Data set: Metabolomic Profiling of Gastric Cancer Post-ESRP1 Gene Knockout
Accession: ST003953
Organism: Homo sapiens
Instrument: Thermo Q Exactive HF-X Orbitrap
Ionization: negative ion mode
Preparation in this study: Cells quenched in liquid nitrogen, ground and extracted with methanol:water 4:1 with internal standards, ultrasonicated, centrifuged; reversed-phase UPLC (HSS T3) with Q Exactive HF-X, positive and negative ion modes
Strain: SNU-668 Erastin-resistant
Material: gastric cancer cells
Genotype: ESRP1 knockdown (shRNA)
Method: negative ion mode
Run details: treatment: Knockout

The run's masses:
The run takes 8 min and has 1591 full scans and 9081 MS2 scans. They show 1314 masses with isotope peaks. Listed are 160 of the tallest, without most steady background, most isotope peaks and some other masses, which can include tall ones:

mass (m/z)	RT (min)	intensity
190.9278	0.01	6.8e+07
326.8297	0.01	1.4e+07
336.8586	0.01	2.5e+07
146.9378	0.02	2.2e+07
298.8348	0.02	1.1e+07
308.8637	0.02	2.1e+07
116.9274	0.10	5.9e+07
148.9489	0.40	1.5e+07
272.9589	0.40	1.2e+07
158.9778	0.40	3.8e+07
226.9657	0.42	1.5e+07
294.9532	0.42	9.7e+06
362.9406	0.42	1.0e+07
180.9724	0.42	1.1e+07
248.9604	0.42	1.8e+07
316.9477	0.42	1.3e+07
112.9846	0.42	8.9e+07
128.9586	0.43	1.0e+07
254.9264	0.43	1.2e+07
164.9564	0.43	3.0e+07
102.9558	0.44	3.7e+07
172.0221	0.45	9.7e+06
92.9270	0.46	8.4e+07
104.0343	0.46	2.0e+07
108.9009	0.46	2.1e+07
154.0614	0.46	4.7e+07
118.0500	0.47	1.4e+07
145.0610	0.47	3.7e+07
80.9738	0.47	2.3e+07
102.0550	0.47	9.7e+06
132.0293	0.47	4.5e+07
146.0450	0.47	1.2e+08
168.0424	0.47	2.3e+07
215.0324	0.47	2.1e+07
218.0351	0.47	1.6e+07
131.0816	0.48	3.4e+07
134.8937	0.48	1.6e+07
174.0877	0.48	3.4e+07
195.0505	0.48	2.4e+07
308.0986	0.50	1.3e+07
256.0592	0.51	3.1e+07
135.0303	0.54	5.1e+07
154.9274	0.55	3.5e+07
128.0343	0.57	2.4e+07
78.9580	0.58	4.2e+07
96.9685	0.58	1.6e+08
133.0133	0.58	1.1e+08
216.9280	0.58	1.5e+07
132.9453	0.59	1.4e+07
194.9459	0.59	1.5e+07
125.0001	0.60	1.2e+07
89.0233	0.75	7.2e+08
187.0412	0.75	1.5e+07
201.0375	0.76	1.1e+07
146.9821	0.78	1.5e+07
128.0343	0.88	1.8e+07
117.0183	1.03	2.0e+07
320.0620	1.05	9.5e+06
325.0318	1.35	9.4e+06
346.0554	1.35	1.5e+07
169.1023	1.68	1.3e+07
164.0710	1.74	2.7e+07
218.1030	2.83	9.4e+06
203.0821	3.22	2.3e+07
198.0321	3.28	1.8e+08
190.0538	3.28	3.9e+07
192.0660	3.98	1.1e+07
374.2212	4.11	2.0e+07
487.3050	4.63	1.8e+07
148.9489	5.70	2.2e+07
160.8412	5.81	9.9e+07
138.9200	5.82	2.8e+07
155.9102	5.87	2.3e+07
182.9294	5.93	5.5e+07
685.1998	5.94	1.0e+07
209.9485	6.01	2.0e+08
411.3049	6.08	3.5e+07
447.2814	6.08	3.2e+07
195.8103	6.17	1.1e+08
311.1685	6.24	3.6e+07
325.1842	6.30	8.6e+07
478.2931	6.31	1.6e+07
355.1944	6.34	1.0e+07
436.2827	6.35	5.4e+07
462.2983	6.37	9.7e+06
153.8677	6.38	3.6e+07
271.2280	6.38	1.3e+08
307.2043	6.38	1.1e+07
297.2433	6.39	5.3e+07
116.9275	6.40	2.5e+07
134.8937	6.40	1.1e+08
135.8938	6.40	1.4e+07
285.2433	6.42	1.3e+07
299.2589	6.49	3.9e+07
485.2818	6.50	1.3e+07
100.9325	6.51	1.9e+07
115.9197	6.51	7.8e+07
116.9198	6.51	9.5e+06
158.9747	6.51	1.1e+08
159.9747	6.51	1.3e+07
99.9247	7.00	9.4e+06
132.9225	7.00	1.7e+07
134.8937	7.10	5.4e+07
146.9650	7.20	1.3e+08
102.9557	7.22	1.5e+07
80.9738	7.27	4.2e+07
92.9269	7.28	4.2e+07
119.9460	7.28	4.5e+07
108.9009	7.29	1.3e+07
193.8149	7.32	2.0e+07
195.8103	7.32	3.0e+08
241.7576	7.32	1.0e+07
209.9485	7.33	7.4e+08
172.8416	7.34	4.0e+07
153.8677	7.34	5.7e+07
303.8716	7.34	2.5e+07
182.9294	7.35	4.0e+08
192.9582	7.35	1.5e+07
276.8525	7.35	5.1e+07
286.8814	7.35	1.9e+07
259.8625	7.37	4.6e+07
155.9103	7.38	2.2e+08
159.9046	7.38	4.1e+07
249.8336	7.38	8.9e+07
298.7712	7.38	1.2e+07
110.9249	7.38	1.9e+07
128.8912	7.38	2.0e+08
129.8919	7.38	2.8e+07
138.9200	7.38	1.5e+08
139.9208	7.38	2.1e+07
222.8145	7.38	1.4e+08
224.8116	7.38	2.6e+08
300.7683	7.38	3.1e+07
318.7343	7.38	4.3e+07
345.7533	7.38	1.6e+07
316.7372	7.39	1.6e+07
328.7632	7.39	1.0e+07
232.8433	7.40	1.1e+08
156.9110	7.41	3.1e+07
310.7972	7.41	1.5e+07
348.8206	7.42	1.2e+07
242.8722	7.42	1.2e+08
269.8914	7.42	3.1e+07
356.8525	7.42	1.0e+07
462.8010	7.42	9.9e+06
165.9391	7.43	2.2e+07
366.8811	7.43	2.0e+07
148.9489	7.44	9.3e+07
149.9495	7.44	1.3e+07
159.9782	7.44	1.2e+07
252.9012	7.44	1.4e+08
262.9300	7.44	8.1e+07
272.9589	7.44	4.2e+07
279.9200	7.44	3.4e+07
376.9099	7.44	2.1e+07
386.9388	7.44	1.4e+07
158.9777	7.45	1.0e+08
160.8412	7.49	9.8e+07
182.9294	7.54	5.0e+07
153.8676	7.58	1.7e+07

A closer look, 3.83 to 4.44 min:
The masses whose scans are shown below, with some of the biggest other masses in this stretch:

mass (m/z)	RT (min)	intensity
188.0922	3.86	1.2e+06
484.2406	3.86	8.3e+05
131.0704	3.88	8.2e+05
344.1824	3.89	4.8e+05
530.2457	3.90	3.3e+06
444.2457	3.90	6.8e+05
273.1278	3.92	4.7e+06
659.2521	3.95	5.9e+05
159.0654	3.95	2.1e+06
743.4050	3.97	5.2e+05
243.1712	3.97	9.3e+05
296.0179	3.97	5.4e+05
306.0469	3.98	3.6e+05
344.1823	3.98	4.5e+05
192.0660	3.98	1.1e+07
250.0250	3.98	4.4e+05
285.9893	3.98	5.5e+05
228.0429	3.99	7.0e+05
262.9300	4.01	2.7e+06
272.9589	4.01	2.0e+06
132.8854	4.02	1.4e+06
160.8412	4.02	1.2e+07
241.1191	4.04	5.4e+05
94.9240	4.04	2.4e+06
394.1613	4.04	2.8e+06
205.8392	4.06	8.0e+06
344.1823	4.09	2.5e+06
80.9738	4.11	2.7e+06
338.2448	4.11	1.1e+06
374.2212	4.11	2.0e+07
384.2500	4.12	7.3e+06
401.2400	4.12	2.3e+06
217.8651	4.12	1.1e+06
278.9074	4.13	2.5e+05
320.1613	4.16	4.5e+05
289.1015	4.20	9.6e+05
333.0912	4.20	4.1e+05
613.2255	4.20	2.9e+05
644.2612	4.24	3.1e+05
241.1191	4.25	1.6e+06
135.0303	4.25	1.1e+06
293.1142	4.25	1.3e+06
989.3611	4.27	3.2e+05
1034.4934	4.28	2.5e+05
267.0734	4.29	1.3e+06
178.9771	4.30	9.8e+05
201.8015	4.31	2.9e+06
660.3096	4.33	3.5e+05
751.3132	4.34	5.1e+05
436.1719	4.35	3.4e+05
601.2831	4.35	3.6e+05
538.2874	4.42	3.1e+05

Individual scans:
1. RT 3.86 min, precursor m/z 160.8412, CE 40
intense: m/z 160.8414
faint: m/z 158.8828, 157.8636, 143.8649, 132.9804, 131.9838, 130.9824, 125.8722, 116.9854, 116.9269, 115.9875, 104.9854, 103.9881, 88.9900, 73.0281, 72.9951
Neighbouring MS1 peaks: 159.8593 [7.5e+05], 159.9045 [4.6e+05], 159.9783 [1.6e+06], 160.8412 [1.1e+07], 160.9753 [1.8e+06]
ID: Likely inorganic or metal-containing ion. (p = 0.80)

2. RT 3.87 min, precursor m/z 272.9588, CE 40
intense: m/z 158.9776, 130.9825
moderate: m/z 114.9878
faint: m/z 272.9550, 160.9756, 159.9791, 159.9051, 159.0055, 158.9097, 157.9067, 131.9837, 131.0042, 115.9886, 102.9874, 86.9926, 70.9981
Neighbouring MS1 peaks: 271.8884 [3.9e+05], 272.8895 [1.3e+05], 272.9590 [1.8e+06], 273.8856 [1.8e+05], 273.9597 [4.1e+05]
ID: Likely inorganic or metal-containing ion. (p = 0.80)

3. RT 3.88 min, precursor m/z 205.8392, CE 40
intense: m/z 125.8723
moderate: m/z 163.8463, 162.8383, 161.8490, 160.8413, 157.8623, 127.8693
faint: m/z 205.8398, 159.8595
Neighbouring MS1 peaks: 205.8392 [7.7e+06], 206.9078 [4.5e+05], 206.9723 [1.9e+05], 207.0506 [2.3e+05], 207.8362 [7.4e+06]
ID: Likely inorganic or metal-containing ion. (p = 0.80)

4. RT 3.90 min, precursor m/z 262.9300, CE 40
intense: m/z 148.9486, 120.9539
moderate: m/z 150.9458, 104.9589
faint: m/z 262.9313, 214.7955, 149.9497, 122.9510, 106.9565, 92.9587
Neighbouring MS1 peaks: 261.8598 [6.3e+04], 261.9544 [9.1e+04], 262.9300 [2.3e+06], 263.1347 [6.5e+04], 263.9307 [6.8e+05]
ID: Likely inorganic or metal-containing ion. (p = 0.80)

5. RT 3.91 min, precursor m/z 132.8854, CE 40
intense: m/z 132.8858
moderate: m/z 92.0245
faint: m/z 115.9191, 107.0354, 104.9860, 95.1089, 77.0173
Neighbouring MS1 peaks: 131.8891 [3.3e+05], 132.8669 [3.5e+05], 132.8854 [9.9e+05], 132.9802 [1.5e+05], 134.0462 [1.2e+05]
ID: Not annotated.

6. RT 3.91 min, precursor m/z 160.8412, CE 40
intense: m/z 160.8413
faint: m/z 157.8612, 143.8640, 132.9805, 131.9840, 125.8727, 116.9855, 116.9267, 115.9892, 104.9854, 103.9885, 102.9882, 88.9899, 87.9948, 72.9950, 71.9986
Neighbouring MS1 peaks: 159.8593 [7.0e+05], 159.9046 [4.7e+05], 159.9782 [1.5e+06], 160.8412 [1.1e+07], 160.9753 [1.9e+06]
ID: Likely inorganic or metal-containing ion. (p = 0.80)

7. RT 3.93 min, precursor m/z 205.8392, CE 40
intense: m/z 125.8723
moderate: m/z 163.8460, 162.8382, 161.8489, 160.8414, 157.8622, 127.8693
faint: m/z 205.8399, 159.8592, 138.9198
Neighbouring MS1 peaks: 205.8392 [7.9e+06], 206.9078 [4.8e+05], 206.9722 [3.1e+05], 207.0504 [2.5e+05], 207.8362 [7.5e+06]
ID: Likely inorganic or metal-containing ion. (p = 0.80)

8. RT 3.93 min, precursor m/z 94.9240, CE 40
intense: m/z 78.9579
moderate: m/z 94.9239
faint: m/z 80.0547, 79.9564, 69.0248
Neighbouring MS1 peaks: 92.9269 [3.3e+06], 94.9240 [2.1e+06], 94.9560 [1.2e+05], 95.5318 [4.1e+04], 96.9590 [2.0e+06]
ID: Likely inorganic or metal-containing ion. This scan alone may not settle the call. (p = 0.78)

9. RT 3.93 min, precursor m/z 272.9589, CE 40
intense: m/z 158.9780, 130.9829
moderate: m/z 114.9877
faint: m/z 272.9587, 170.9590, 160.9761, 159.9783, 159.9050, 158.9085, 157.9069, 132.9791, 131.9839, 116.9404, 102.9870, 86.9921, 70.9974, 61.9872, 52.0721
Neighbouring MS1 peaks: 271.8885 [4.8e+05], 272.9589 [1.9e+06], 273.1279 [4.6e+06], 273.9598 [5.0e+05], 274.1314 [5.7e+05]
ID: Likely inorganic or metal-containing ion. (p = 0.80) The spectrum may be mixed.

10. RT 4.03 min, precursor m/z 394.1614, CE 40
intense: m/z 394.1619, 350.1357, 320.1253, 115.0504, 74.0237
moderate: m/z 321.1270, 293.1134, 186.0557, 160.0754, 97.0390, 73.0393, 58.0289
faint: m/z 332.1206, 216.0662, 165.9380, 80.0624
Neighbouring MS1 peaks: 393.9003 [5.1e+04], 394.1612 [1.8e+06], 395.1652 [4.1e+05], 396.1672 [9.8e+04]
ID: Ion formula C18H24N3O7-; adduct and structure open. (p = 1.00). Class: Polypeptides.
Peak assignments: m/z 394.1619 precursor; m/z 320.1253 C17H20O6-•; m/z 293.1134 C14H17N2O5- (C4H7NO2 lost); m/z 216.0662 C12H10NO3- (C6H14N2O4 lost); m/z 186.0557 C11H8NO2-; m/z 160.0754 C10H10NO-; m/z 115.0504 C4H7N2O2-; m/z 74.0237 C2H4NO2-; m/z 58.0289 C2H4NO-

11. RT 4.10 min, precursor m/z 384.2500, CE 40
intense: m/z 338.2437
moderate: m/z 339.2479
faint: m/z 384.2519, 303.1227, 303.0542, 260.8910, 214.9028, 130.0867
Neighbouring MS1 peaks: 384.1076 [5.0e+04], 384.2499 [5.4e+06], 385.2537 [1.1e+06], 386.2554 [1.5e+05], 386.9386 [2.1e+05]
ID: Best ion formula, uncertain: C19H34N3O5-. (p = 0.73).
Peak assignments: m/z 384.2519 precursor; m/z 338.2437 C18H32N3O3- (CH2O2 lost); m/z 130.0867 C6H12NO2-

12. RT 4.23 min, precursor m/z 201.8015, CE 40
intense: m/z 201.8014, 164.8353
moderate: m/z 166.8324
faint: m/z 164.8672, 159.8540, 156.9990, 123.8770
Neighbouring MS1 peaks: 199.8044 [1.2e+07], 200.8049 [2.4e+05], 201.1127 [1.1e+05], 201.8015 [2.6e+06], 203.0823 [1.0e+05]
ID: Likely inorganic or metal-containing ion. (p = 0.80)

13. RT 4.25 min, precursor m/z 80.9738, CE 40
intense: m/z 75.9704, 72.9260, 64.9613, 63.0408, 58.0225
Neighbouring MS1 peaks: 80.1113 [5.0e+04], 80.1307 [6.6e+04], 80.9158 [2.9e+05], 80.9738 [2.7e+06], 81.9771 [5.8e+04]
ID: Likely inorganic or metal-containing ion. (p = 0.65)

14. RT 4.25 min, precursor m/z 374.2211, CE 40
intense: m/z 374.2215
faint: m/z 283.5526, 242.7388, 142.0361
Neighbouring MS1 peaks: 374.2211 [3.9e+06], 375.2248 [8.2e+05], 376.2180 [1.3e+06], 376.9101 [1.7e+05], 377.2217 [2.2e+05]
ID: Appears at about the same time as scan 11, and the two masses fit one molecule, C18H33N3O3, as [M+HCOO]- there and [M+Cl]- here. The ion is then C18H33ClN3O3-.

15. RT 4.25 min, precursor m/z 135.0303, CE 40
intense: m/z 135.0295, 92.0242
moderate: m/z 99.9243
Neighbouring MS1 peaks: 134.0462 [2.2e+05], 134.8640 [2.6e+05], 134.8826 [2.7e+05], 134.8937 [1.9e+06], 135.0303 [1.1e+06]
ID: Ion formula C4H7O5-; adduct and structure open. Possibly formed in the source. The spectrum may be mixed.

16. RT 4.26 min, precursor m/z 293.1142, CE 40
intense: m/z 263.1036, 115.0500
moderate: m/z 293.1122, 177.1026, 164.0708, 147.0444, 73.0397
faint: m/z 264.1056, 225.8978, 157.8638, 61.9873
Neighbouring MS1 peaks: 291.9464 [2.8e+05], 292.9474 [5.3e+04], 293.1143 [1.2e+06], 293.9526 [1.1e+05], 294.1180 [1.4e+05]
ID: Ion formula C14H17N2O5-; adduct and structure open. (p = 1.00). Class: Carboxylic acids and derivatives.
Peak assignments: m/z 293.1122 precursor; m/z 177.1026 C10H13N2O- (C4H4O4 lost); m/z 164.0708 C9H10NO2- (C5H7NO3 lost); m/z 147.0444 C9H7O2- (C5H10N2O3 lost); m/z 115.0500 C4H7N2O2- (C10H10O3 lost); m/z 73.0397 C2H5N2O-

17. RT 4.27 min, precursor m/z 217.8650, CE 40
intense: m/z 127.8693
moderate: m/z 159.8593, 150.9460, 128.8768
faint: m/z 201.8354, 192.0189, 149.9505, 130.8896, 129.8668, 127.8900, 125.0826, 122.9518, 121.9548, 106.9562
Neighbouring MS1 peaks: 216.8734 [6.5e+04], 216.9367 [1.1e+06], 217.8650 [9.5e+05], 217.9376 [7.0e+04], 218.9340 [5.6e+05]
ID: Likely inorganic or metal-containing ion. (p = 0.80)

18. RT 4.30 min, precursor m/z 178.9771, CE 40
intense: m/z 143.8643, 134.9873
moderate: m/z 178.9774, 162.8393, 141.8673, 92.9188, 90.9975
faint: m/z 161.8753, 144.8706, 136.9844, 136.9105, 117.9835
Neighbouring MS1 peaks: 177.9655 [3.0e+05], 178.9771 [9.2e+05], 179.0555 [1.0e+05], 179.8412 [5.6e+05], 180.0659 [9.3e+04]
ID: Likely inorganic or metal-containing ion. (p = 0.80)

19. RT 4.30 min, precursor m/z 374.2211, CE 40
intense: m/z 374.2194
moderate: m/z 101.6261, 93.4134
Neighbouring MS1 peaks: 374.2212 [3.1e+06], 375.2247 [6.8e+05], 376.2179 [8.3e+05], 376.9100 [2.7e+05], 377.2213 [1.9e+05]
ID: This mass peaks at the same time as that of scan 11, and together they fit one molecule, C18H33N3O3, as [M+HCOO]- there and [M+Cl]- here. So this ion is probably C18H33ClN3O3-.

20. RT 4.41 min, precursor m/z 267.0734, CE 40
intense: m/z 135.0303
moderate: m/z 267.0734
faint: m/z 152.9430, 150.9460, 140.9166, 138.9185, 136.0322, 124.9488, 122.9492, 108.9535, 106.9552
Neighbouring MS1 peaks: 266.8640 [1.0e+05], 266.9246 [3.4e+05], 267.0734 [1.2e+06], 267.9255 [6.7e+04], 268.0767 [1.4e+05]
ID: Likely Inosine, O=c1nc[nH]c2c1ncn2C1OC(CO)C(O)C1O (C10H12N4O5, [M-H]-). (p = 0.76).
Chance of each structure for C10H12N4O5 [M-H]-: Inosine, O=c1nc[nH]c2c1ncn2C1OC(CO)C(O)C1O (76%); other (24%)
Peak assignments: m/z 267.0734 precursor; m/z 135.0303 C5H3N4O- (C5H8O4 lost)

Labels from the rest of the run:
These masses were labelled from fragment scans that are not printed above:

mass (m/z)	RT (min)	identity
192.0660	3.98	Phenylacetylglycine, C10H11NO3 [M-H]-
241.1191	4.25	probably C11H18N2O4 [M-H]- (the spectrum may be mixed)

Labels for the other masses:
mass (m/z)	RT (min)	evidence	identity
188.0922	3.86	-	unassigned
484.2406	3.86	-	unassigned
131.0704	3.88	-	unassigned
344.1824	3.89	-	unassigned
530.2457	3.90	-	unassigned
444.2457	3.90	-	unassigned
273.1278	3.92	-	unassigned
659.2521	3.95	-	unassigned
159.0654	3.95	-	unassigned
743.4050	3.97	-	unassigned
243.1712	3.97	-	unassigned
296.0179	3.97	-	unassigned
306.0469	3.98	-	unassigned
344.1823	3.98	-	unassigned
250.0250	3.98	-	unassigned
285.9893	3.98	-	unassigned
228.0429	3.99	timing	probably [M+Cl]- of the molecule that gives 192.0660 (Phenylacetylglycine)
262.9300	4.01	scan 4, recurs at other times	probably an inorganic or metal-containing ion (perhaps background, or a peak's tail)
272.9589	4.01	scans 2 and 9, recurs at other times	probably an inorganic or metal-containing ion (perhaps background, or a peak's tail)
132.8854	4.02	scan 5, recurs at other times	unassigned (perhaps background, or a peak's tail)
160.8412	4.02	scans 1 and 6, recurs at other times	probably an inorganic or metal-containing ion (perhaps background, or a peak's tail)
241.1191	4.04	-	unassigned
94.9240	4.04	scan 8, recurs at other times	probably an inorganic or metal-containing ion (perhaps background, or a peak's tail)
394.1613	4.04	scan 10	C18H24N3O7-
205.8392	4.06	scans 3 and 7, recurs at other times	probably an inorganic or metal-containing ion (perhaps background, or a peak's tail)
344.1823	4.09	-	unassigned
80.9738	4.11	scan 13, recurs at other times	probably an inorganic or metal-containing ion (perhaps background, or a peak's tail)
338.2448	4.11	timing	probably [M-H]- of the molecule that gives 374.2212 (tentatively C18H33N3O3)
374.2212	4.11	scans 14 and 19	tentatively C18H33ClN3O3-, which with 338.2448, 384.2500 and 401.2400 fits [M+Cl]- of C18H33N3O3
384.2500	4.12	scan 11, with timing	probably [M+HCOO]- of the molecule that gives 374.2212 (tentatively C18H33N3O3)
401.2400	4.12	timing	probably [M+NO3]- of the molecule that gives 374.2212 (tentatively C18H33N3O3)
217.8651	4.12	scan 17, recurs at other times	probably an inorganic or metal-containing ion (perhaps background, or a peak's tail)
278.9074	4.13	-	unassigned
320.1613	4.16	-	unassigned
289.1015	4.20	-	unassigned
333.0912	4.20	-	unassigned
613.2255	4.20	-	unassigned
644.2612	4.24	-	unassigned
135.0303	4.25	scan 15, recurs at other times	probably C4H7O5- (the spectrum may be mixed) (perhaps background, or a peak's tail)
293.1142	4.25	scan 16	C14H17N2O5-
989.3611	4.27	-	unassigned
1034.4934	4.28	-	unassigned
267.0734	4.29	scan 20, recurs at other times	likely Inosine, C10H12N4O5 [M-H]- (perhaps background, or a peak's tail)
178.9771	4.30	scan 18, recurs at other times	probably an inorganic or metal-containing ion (perhaps background, or a peak's tail)
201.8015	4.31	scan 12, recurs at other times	probably an inorganic or metal-containing ion (perhaps background, or a peak's tail)
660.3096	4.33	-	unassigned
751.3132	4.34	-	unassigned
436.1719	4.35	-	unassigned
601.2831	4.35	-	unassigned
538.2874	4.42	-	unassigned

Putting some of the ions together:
- At 3.98 min, 2 masses probably come from one molecule, Phenylacetylglycine (C10H11NO3): 192.0660 [M-H]- and 228.0429 [M+Cl]-.
- At 4.11 min, 4 masses probably come from one molecule, C18H33N3O3: 374.2212 [M+Cl]-, 338.2448 [M-H]-, 384.2500 [M+HCOO]- and 401.2400 [M+NO3]-.